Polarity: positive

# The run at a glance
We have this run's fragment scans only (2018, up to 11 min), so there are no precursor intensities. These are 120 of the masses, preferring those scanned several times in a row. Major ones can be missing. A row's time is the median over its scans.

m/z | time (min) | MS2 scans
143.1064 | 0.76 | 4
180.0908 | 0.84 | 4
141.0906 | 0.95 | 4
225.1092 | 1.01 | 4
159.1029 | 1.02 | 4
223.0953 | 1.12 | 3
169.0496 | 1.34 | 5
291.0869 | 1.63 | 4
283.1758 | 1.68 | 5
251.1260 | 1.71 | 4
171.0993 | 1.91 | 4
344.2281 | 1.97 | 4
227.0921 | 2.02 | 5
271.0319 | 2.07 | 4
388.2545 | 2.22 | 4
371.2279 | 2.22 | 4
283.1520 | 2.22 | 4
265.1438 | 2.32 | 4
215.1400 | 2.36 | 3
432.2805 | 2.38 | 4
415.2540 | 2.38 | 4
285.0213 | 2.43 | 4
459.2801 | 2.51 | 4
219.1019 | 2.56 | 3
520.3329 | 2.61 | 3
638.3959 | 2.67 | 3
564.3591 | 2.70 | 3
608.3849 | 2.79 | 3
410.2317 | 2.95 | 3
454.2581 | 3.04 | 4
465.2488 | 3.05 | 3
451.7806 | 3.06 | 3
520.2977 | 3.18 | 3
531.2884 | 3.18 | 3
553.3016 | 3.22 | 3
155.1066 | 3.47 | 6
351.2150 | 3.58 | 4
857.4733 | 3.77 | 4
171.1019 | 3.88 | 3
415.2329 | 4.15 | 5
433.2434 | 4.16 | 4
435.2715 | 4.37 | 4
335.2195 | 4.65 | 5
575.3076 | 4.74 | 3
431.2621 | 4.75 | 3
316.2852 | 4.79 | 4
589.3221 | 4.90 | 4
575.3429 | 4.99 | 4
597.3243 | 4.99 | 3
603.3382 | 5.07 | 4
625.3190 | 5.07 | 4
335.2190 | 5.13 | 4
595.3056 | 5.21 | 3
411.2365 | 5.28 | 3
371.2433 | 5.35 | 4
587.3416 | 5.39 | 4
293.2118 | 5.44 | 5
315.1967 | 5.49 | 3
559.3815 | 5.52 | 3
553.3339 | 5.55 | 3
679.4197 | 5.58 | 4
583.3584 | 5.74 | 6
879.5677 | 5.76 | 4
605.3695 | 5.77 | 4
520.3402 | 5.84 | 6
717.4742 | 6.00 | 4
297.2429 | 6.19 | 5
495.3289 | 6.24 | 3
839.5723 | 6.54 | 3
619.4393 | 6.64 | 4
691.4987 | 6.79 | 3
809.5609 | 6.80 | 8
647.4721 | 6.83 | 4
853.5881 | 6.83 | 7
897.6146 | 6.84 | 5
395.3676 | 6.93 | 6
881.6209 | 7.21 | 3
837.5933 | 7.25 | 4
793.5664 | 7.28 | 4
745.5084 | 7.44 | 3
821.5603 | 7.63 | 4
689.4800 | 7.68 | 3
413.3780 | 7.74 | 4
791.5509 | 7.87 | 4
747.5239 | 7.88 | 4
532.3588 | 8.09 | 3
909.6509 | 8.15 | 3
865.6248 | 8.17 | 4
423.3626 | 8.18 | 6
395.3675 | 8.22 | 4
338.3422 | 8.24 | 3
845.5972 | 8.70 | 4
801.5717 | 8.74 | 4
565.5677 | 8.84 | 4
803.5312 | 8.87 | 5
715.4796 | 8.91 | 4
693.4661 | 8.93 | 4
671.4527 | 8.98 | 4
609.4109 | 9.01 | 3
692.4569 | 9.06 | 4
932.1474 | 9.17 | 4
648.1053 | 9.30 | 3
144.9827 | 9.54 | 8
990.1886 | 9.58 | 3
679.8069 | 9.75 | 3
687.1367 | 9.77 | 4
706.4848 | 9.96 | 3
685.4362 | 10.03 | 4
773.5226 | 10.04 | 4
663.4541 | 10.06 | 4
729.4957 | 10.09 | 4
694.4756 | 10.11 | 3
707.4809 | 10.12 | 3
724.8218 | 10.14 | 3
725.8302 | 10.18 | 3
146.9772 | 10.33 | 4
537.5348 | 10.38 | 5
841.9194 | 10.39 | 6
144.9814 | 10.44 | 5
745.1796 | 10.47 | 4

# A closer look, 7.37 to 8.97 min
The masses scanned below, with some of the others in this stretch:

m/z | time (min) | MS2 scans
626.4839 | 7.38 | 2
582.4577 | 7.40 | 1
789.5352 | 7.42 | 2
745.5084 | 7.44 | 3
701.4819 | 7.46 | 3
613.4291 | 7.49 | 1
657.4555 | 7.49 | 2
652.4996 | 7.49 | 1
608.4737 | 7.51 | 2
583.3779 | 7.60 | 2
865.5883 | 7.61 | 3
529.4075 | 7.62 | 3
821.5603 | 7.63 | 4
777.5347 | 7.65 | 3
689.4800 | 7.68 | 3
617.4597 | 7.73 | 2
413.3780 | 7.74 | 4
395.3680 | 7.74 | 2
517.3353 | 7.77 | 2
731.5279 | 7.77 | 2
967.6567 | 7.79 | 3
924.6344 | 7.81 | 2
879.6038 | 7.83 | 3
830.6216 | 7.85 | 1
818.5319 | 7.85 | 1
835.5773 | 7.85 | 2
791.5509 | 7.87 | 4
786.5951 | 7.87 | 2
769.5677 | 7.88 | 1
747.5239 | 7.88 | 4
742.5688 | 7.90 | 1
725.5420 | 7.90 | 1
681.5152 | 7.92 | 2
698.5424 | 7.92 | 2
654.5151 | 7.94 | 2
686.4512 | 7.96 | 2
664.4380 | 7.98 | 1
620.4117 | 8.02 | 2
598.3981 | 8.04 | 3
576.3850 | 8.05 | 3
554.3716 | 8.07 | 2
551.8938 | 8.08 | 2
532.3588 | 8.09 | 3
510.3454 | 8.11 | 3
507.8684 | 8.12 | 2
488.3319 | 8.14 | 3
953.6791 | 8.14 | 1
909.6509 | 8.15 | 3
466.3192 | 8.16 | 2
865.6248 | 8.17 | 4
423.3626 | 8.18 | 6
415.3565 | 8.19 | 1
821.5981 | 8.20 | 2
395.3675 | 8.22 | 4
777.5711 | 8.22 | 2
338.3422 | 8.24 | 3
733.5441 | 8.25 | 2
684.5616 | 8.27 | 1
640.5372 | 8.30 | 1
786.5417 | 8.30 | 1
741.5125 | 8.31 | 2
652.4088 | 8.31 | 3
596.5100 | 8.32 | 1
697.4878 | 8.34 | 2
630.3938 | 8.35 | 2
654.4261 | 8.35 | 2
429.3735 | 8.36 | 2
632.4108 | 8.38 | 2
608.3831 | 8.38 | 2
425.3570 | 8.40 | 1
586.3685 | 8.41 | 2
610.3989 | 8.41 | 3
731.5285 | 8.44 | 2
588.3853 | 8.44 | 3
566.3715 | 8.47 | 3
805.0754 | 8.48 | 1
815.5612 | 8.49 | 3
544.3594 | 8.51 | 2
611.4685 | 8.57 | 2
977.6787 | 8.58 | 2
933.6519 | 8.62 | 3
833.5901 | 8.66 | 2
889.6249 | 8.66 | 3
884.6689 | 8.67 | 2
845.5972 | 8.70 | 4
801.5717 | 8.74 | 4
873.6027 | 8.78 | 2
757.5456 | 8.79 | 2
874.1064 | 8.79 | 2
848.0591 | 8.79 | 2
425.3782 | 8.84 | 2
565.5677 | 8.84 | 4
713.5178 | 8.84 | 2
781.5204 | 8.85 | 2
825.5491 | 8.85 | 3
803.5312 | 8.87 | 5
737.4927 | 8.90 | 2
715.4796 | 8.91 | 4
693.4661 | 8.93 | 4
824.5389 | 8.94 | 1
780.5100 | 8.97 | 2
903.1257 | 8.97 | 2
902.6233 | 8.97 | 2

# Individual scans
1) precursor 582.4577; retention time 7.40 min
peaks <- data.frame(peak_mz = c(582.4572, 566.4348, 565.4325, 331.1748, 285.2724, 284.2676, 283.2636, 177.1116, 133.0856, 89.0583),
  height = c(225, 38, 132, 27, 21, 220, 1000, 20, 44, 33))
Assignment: Likely CCCCCCCCCCCCCCCC(=O)OCCOCCOCCOCCOCCOCCOCCO or a close isomer (C30H60O9, [M+NH4]+). Confidence 0.75.
Peak formulas, by exact mass: 133.0856 C6H13O3+; 283.2636 C18H35O2+; 565.4325 C30H61O9+ loss of NH3; 582.4572 precursor

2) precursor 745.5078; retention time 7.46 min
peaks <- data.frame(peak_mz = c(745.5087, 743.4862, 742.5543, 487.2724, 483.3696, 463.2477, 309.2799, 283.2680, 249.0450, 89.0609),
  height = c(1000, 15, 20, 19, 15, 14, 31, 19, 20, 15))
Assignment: Tentative composition C38H74NaO12+.

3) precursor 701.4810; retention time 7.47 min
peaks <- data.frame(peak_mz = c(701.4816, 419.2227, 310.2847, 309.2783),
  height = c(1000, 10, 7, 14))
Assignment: Likely CCCCCCCCC=CCCCCCCCC(=O)OCCOCCOCCOCCOCCOCCOCCOCCOCCO or a close isomer (C36H70O11, [M+Na]+).

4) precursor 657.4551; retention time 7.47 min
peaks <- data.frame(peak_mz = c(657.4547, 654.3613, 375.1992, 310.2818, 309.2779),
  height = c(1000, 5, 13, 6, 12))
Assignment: [M+Na]+ of C34H66O10; a weak lead is CCCCCCCCC=CCCCCCCCC(=O)OCCOCCOCCOCCOCCOCCOCCOCCO or something close to it. This scan alone may not settle the call. Confidence 0.64.
Peak formulas, by exact mass: 309.2779 C20H37O2+; 375.1992 C16H32NaO8+; 657.4547 precursor

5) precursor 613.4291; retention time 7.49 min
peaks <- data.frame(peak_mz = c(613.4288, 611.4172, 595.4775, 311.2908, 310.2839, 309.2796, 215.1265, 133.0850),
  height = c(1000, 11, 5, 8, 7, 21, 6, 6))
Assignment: Ion formula C32H62NaO9+; adduct and structure open. This scan alone may not settle the call.

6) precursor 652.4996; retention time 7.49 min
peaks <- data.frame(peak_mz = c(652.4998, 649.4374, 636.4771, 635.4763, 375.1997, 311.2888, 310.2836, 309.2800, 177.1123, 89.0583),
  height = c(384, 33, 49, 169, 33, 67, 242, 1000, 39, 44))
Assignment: Appears at about the same time as scan 4, and together they fit one molecule, C34H66O10, as [M+Na]+ there and [M+NH4]+ here. [M+NH4]+ of C34H66O10; a weak lead is CCCCCCCCC=CCCCCCCCC(=O)OCCOCCOCCOCCOCCOCCOCCOCCO or something close to it. Confidence 0.59.
Peak formulas, by exact mass: 309.2800 C20H37O2+; 652.4998 precursor

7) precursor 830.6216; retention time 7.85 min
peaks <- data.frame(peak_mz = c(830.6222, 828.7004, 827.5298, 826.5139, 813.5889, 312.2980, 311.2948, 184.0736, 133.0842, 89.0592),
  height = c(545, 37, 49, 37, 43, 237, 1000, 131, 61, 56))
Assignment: [M+NH4]+ of C42H84O14; a weak lead is CCCCCCCCCCCCCCCCCC(=O)OCCOCCOCCOCCOCCOCCOCCOCCOCCOCCOCCOCCO or something close to it. This scan alone may not settle the call. Confidence 0.67.
Peak formulas, by exact mass: 89.0592 C4H9O2+; 311.2948 C20H39O2+; 830.6222 precursor

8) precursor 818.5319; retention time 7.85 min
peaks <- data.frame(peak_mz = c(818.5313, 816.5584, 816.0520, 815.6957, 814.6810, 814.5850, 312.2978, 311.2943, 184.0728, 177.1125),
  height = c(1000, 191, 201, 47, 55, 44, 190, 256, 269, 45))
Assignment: Tentative composition C46H77NO9P+. This scan alone may not settle the call.

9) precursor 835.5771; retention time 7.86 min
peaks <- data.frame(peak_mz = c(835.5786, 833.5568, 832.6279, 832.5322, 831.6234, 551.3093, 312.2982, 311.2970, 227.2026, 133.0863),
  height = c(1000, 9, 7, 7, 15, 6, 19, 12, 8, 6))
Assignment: Elutes with scan 7, and the two masses fit one molecule, C42H84O14, as [M+NH4]+ there and [M+Na]+ here. So this ion is probably C42H84NaO14+.

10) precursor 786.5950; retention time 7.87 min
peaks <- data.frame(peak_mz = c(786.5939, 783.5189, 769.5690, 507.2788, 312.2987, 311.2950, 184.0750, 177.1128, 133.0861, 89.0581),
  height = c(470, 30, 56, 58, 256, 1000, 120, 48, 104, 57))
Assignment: [M+NH4]+ of C40H80O13; a weak lead is CCCCCCCCCCCCCCCCCC(=O)OCCOCCOCCOCCOCCOCCOCCOCCOCCOCCOCCO or something close to it. Confidence 0.65.
Peak formulas, by exact mass: 133.0861 C6H13O3+; 177.1128 C8H17O4+; 184.0750 C12H10NO+; 311.2950 C20H39O2+; 769.5690 C40H81O13+ loss of NH3; 786.5939 precursor

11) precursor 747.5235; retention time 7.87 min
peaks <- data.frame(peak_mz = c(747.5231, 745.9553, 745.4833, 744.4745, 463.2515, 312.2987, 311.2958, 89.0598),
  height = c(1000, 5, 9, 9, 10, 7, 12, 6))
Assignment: Tentative composition C38H76NaO12+. This scan alone may not settle the call.

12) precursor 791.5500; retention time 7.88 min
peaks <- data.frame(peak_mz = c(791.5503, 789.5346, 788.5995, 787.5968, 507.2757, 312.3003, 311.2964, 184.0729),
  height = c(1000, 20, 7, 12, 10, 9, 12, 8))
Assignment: Appears at about the same time as scan 10, and together they fit one molecule, C40H80O13, as [M+NH4]+ there and [M+Na]+ here. Without that clue: Tentative composition C41H80N2O10P+. This scan alone may not settle the call.

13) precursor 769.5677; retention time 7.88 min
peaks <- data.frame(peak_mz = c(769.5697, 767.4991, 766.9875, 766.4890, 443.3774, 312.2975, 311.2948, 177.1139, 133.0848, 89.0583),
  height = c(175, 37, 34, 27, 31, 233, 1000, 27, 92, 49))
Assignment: Elutes with scan 10, and together they fit one molecule, C40H80O13, as [M+NH4]+ there and [M+H]+ here. So this ion is probably C40H81O13+.
Structure candidates for C40H80O13 [M+H]+, most likely first: CCCCCCCCCCCCCCCCCC(=O)OCCOCCOCCOCCOCCOCCOCCOCCOCCOCCOCCO 0.38; none of these 0.62
Peak formulas, by exact mass: 311.2948 C20H39O2+; 769.5697 precursor

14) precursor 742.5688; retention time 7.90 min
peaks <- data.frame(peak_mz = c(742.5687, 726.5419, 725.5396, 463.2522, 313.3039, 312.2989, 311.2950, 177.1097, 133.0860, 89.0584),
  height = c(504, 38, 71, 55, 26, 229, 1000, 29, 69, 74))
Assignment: Tentative composition C38H80NO12+. Another ion of the same compound would help confirm this. Confidence 0.75.
Peak formulas, by exact mass: 133.0860 C6H13O3+; 311.2950 C20H39O2+; 725.5396 C38H77O12+ loss of NH3; 742.5687 precursor

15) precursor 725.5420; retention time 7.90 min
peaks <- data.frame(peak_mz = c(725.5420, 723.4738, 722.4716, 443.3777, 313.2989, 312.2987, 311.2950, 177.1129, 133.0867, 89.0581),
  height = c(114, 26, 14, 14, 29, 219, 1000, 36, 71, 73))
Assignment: Tentative composition C38H77O12+. Another ion of the same compound would help confirm this. Confidence 0.73.
Peak formulas, by exact mass: 133.0867 C6H13O3+; 311.2950 C20H39O2+; 725.5420 precursor

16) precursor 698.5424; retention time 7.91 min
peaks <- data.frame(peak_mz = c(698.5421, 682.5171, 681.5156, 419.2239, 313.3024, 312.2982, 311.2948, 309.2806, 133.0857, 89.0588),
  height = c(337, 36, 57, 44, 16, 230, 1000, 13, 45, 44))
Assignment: Likely CCCCCCCCCCCCCCCCCC(=O)OCCOCCOCCOCCOCCOCCOCCOCCOCCO or a close isomer (C36H72O11, [M+NH4]+). Confidence 0.70.
Peak formulas, by exact mass: 89.0588 C4H9O2+; 133.0857 C6H13O3+; 311.2948 C20H39O2+; 681.5156 C36H73O11+ loss of NH3; 698.5421 precursor

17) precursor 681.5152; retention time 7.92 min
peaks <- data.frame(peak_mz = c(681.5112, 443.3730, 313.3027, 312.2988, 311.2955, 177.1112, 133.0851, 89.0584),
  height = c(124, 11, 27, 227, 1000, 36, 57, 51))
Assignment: Comes out with scan 16, and the two masses fit one molecule, C36H72O11, as [M+NH4]+ there and [M+H]+ here. [M+H]+ of C36H72O11; a weak lead is CCCCCCCCCCCCCCCCCC(=O)OCCOCCOCCOCCOCCOCCOCCOCCOCCO or something close to it. Confidence 0.68.
Peak formulas, by exact mass: 133.0851 C6H13O3+; 311.2955 C20H39O2+; 681.5112 precursor

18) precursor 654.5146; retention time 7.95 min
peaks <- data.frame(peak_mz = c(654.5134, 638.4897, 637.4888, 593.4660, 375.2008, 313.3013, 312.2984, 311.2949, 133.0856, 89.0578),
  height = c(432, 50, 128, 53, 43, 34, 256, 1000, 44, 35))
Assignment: Tentative composition C34H72NO10+. Another ion of the same compound would help confirm this. Confidence 0.68.
Peak formulas, by exact mass: 311.2949 C20H39O2+; 637.4888 C34H69O10+ loss of NH3; 654.5134 precursor

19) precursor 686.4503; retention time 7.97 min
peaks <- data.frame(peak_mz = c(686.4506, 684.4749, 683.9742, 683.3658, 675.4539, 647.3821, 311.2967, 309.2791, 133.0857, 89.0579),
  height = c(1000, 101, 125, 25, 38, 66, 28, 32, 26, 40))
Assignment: By mass alone: 133.0857 C6H13O3+.

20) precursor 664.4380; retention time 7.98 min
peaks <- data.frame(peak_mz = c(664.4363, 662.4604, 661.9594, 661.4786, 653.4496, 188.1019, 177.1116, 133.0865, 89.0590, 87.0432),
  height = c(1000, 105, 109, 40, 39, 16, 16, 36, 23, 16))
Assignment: By mass alone: 133.0865 C6H13O3+, 89.0590 C4H9O2+.

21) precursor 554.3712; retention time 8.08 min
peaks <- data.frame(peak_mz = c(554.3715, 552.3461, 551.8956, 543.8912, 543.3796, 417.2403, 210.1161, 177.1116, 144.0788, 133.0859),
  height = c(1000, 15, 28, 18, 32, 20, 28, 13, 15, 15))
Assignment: Tentative composition C30H52NO8+. The call may need more than this one scan.

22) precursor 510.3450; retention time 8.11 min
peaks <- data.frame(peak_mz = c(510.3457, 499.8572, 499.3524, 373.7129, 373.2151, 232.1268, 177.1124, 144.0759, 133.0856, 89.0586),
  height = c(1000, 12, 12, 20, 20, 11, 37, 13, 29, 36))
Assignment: Tentative composition C25H54NO5P2+. This scan alone may not settle the call.

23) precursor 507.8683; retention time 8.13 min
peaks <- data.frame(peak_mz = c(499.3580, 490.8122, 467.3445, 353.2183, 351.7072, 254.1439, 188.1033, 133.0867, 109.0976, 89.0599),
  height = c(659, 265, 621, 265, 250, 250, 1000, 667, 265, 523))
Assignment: By mass alone: 89.0599 C4H9O2+.

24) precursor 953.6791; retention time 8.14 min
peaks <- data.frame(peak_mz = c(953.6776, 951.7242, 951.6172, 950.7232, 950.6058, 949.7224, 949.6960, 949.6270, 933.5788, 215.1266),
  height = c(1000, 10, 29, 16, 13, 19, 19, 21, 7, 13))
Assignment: Tentative composition C48H98NaO16+. Another ion of the same compound would help confirm this.

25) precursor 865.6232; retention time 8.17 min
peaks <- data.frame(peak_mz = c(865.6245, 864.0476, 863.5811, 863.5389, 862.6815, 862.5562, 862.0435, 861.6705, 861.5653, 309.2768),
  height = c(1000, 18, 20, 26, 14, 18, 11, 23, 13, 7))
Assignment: Tentative composition C44H90NaO14+. Another ion of the same compound would help confirm this.

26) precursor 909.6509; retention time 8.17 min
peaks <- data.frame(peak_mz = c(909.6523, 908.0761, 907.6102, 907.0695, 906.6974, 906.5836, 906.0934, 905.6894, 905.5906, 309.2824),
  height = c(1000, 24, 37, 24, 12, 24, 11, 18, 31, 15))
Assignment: Tentative composition C46H94NaO15+. Another ion of the same compound would help confirm this.

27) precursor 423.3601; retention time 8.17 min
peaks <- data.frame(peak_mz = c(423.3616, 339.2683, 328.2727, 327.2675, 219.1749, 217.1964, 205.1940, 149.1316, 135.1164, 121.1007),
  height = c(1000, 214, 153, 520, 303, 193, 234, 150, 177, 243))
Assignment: C30H47O+; most likely C30H46O as [M+H]+. No structure assigned. Confidence 0.82.
Peak formulas, by exact mass: 121.1007 C9H13+; 135.1164 C10H15+; 149.1316 C11H17+; 205.1940 C15H25+; 219.1749 C15H23O+; 327.2675 C23H35O+ loss of C7H12; 339.2683 C24H35O+ loss of C6H12; 423.3616 precursor

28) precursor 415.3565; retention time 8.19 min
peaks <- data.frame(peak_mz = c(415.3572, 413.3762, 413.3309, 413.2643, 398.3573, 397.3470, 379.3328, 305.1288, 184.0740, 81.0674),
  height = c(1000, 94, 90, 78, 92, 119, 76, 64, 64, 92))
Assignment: Mass differences fit H2O to 397.3470.

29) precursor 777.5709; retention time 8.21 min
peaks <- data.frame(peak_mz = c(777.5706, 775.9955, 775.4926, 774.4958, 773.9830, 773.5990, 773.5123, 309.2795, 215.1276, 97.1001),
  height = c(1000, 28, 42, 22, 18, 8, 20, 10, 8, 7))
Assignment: Tentative composition C40H82NaO12+. Another ion of the same compound would help confirm this.

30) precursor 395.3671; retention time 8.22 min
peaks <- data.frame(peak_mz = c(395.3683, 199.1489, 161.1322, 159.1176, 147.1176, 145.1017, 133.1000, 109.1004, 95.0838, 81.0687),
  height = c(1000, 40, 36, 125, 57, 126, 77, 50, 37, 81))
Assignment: Ion formula C29H47+; adduct and structure open. This scan alone may not settle the call. Confidence 0.95.
Peak formulas, by exact mass: 109.1004 C8H13+; 145.1017 C11H13+; 147.1176 C11H15+; 159.1176 C12H15+; 161.1322 C12H17+; 199.1489 C15H19+; 395.3683 precursor

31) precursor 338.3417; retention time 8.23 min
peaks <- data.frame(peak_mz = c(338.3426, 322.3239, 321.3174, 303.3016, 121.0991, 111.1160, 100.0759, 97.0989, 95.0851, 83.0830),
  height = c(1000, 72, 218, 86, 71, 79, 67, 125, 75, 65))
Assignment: Ion formula C22H44NO+; adduct and structure open.

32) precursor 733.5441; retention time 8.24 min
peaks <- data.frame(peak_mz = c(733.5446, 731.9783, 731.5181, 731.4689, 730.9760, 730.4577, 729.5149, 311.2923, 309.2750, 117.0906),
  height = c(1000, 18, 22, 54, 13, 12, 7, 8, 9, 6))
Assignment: Tentative composition C38H78NaO11+. Another ion of the same compound would help confirm this.

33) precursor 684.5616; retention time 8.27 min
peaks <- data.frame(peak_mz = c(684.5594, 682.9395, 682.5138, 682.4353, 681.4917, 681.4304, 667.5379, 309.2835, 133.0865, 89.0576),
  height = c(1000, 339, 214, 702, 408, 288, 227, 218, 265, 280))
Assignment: Tentative composition C36H78NO10+. Some main peaks are unassigned, so the spectrum may be mixed.

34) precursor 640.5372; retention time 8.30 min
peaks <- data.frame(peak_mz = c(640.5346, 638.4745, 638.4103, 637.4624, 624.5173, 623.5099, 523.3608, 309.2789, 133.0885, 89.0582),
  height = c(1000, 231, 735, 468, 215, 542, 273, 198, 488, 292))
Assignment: Tentative composition C34H74NO9+. This scan alone may not settle the call. Some main peaks are unassigned, so the spectrum may be mixed.

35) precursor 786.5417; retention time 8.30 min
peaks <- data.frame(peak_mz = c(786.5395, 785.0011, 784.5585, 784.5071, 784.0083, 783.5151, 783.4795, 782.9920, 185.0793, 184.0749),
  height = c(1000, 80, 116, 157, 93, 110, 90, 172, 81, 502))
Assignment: Tentative composition C46H77NO7P+. This scan alone may not settle the call.

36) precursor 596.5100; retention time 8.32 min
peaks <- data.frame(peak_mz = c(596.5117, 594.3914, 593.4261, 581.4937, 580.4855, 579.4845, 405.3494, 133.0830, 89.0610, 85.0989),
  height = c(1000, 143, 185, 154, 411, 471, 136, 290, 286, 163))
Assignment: Tentative composition C32H70NO8+.

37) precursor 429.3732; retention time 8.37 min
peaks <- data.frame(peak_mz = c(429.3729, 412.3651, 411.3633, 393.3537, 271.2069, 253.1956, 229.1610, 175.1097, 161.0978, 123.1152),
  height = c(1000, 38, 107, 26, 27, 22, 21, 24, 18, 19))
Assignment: Ion formula C29H49O2+; adduct and structure open.

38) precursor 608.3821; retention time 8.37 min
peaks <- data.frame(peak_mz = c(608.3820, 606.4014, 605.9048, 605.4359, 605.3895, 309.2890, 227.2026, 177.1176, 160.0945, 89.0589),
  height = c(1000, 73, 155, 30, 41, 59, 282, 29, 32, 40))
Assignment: By mass alone: 89.0589 C4H9O2+.

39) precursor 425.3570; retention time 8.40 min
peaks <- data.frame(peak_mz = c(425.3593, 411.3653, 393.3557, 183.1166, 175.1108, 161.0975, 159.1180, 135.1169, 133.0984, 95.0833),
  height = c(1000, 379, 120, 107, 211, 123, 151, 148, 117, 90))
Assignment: By mass alone: 135.1169 C10H15+.

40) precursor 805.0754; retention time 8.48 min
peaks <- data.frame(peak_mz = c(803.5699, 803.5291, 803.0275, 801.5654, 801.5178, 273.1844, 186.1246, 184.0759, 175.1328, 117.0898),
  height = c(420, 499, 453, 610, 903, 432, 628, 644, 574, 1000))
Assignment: No annotation.

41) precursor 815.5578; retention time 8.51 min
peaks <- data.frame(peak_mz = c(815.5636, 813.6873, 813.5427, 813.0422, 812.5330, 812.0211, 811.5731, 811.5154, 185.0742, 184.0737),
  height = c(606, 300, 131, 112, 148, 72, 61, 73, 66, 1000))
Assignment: Tentative composition C42H82NNaO10P+. What was isolated is the M+1 isotope of that ion. Confidence 0.60.

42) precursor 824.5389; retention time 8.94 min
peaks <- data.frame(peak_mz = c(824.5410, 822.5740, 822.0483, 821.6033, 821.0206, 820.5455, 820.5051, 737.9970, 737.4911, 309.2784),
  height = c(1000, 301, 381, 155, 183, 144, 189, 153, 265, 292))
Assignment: No confident match or formula.

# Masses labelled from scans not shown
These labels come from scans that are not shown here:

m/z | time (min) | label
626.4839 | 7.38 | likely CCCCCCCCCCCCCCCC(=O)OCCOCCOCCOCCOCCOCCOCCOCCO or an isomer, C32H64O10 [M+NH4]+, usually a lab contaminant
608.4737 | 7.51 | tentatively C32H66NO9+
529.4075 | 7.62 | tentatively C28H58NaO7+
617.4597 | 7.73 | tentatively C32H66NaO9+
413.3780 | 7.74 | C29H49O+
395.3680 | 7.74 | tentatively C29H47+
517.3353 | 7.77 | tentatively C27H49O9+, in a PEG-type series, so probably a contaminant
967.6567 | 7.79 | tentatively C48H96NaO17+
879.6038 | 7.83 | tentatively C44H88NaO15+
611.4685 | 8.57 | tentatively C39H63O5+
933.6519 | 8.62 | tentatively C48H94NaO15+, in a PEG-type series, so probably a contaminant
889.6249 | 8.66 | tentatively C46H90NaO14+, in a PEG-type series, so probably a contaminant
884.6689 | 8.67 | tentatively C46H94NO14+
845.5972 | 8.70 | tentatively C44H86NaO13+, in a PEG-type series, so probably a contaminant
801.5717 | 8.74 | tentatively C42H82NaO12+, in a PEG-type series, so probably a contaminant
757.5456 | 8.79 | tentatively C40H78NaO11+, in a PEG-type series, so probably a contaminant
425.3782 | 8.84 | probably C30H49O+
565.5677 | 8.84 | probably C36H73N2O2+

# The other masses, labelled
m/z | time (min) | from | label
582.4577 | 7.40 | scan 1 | likely CCCCCCCCCCCCCCCC(=O)OCCOCCOCCOCCOCCOCCOCCO or an isomer, C30H60O9 [M+NH4]+, usually a lab contaminant
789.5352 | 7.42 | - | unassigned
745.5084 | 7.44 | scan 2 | tentatively C38H74NaO12+
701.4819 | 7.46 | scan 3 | likely CCCCCCCCC=CCCCCCCCC(=O)OCCOCCOCCOCCOCCOCCOCCOCCOCCO or an isomer, C36H70O11 [M+Na]+, usually a lab contaminant
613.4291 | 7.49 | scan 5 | probably C32H62NaO9+
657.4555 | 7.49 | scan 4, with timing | probably [M+Na]+ of the molecule that gives 652.4996 (C34H66O10), usually a lab contaminant
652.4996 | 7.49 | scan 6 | tentatively CCCCCCCCC=CCCCCCCCC(=O)OCCOCCOCCOCCOCCOCCOCCOCCO or an isomer, C34H66O10 [M+NH4]+, usually a lab contaminant
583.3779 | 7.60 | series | probably an ethoxylated polymer, in a series 44.026 Da apart in neutral mass
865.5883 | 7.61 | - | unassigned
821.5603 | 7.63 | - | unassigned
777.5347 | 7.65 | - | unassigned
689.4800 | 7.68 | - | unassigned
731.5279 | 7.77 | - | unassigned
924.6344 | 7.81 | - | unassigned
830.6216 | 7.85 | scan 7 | tentatively CCCCCCCCCCCCCCCCCC(=O)OCCOCCOCCOCCOCCOCCOCCOCCOCCOCCOCCOCCO or an isomer, C42H84O14 [M+NH4]+, usually a lab contaminant
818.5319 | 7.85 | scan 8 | tentatively C46H77NO9P+
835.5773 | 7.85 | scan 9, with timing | probably [M+Na]+ of the molecule that gives 830.6216 (C42H84O14), usually a lab contaminant
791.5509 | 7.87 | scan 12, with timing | tentatively C41H80N2O10P+, though it may just be [M+Na]+ of the molecule that gives 786.5951 (C40H80O13), usually a lab contaminant
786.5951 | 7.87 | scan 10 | tentatively CCCCCCCCCCCCCCCCCC(=O)OCCOCCOCCOCCOCCOCCOCCOCCOCCOCCOCCO or an isomer, C40H80O13 [M+NH4]+, usually a lab contaminant
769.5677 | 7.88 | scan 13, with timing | probably [M+H]+ of the molecule that gives 786.5951 (C40H80O13), usually a lab contaminant
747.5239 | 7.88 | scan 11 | tentatively C38H76NaO12+
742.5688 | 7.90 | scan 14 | tentatively C38H80NO12+
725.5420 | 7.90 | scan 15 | tentatively C38H77O12+
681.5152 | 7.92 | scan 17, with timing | probably [M+H]+ of the molecule that gives 698.5424 (C36H72O11), usually a lab contaminant
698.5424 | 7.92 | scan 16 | likely CCCCCCCCCCCCCCCCCC(=O)OCCOCCOCCOCCOCCOCCOCCOCCOCCO or an isomer, C36H72O11 [M+NH4]+, usually a lab contaminant
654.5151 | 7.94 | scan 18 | tentatively C34H72NO10+
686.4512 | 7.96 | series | probably an ethoxylated polymer, in a series 44.026 Da apart in neutral mass
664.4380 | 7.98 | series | probably an ethoxylated polymer, in a series 44.026 Da apart in neutral mass
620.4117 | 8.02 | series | probably an ethoxylated polymer, in a series 44.026 Da apart in neutral mass
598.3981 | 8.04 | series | probably an ethoxylated polymer, in a series 44.026 Da apart in neutral mass
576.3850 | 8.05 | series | probably an ethoxylated polymer, in a series 44.026 Da apart in neutral mass
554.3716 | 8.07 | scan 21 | tentatively C30H52NO8+, in a PEG-type series, so probably a contaminant
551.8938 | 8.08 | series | probably an ethoxylated polymer, in a series 44.026 Da apart in neutral mass
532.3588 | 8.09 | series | probably an ethoxylated polymer, in a series 44.026 Da apart in neutral mass
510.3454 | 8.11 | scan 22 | tentatively C25H54NO5P2+, in a PEG-type series, so probably a contaminant
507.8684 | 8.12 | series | probably an ethoxylated polymer, in a series 44.026 Da apart in neutral mass
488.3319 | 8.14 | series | probably an ethoxylated polymer, in a series 44.026 Da apart in neutral mass
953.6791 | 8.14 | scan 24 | tentatively C48H98NaO16+
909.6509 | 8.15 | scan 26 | tentatively C46H94NaO15+
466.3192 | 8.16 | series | probably an ethoxylated polymer, in a series 44.026 Da apart in neutral mass
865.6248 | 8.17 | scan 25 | tentatively C44H90NaO14+
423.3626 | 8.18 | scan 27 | probably C30H46O [M+H]+
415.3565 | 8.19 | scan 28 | unassigned
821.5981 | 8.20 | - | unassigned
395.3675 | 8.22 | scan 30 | probably C29H47+
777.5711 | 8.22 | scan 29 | tentatively C40H82NaO12+
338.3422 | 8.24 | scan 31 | probably C22H44NO+
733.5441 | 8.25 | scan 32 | tentatively C38H78NaO11+
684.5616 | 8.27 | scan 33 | tentatively C36H78NO10+ (the spectrum may be mixed)
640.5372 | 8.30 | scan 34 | tentatively C34H74NO9+ (the spectrum may be mixed)
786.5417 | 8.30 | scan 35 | tentatively C46H77NO7P+
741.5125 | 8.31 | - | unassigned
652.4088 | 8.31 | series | probably an ethoxylated polymer, in a series 44.026 Da apart in neutral mass
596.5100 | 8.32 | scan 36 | tentatively C32H70NO8+
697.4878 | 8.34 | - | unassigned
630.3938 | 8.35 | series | probably an ethoxylated polymer, in a series 44.026 Da apart in neutral mass
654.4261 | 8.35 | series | probably an ethoxylated polymer, in a series 44.026 Da apart in neutral mass
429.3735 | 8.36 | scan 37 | probably C29H49O2+
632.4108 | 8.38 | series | probably an ethoxylated polymer, in a series 44.026 Da apart in neutral mass
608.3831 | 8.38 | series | probably an ethoxylated polymer, in a series 44.026 Da apart in neutral mass
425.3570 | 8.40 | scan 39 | unassigned
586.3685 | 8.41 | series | probably an ethoxylated polymer, in a series 44.026 Da apart in neutral mass
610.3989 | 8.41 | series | probably an ethoxylated polymer, in a series 44.026 Da apart in neutral mass
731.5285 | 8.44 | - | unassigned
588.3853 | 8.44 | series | probably an ethoxylated polymer, in a series 44.026 Da apart in neutral mass
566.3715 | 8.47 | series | probably an ethoxylated polymer, in a series 44.026 Da apart in neutral mass
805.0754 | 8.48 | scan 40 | unassigned
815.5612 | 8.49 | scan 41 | perhaps an isotope peak of C42H82NNaO10P+
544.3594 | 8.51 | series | probably an ethoxylated polymer, in a series 44.026 Da apart in neutral mass
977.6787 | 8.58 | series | probably an ethoxylated polymer, in a series 44.026 Da apart in neutral mass
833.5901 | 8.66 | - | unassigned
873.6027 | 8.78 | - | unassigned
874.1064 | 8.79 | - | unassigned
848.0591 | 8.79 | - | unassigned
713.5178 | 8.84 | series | probably an ethoxylated polymer, in a series 44.026 Da apart in neutral mass
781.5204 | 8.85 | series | probably an ethoxylated polymer, in a series 44.026 Da apart in neutral mass
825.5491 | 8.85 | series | probably an ethoxylated polymer, in a series 44.026 Da apart in neutral mass
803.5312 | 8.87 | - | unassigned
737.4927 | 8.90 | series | probably an ethoxylated polymer, in a series 44.026 Da apart in neutral mass
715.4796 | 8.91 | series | probably an ethoxylated polymer, in a series 44.026 Da apart in neutral mass
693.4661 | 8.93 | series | probably an ethoxylated polymer, in a series 44.026 Da apart in neutral mass
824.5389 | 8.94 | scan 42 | unassigned
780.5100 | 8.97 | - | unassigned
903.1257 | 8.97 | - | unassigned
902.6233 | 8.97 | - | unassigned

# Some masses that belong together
- At 7.49 min, 2 masses probably come from one molecule, tentatively CCCCCCCCC=CCCCCCCCC(=O)OCCOCCOCCOCCOCCOCCOCCOCCO or an isomer (C34H66O10), usually a lab contaminant: 652.4996 [M+NH4]+ and 657.4555 [M+Na]+.
- At 7.85 min, 2 masses probably come from one molecule, tentatively CCCCCCCCCCCCCCCCCC(=O)OCCOCCOCCOCCOCCOCCOCCOCCOCCOCCOCCOCCO or an isomer (C42H84O14), usually a lab contaminant: 830.6216 [M+NH4]+ and 835.5773 [M+Na]+.
- At 7.87 min, 2 masses probably come from one molecule, tentatively CCCCCCCCCCCCCCCCCC(=O)OCCOCCOCCOCCOCCOCCOCCOCCOCCOCCOCCO or an isomer (C40H80O13), usually a lab contaminant: 786.5951 [M+NH4]+ and 769.5677 [M+H]+.
- At 7.92 min, 2 masses probably come from one molecule, likely CCCCCCCCCCCCCCCCCC(=O)OCCOCCOCCOCCOCCOCCOCCOCCOCCO or an isomer (C36H72O11), usually a lab contaminant: 698.5424 [M+NH4]+ and 681.5152 [M+H]+.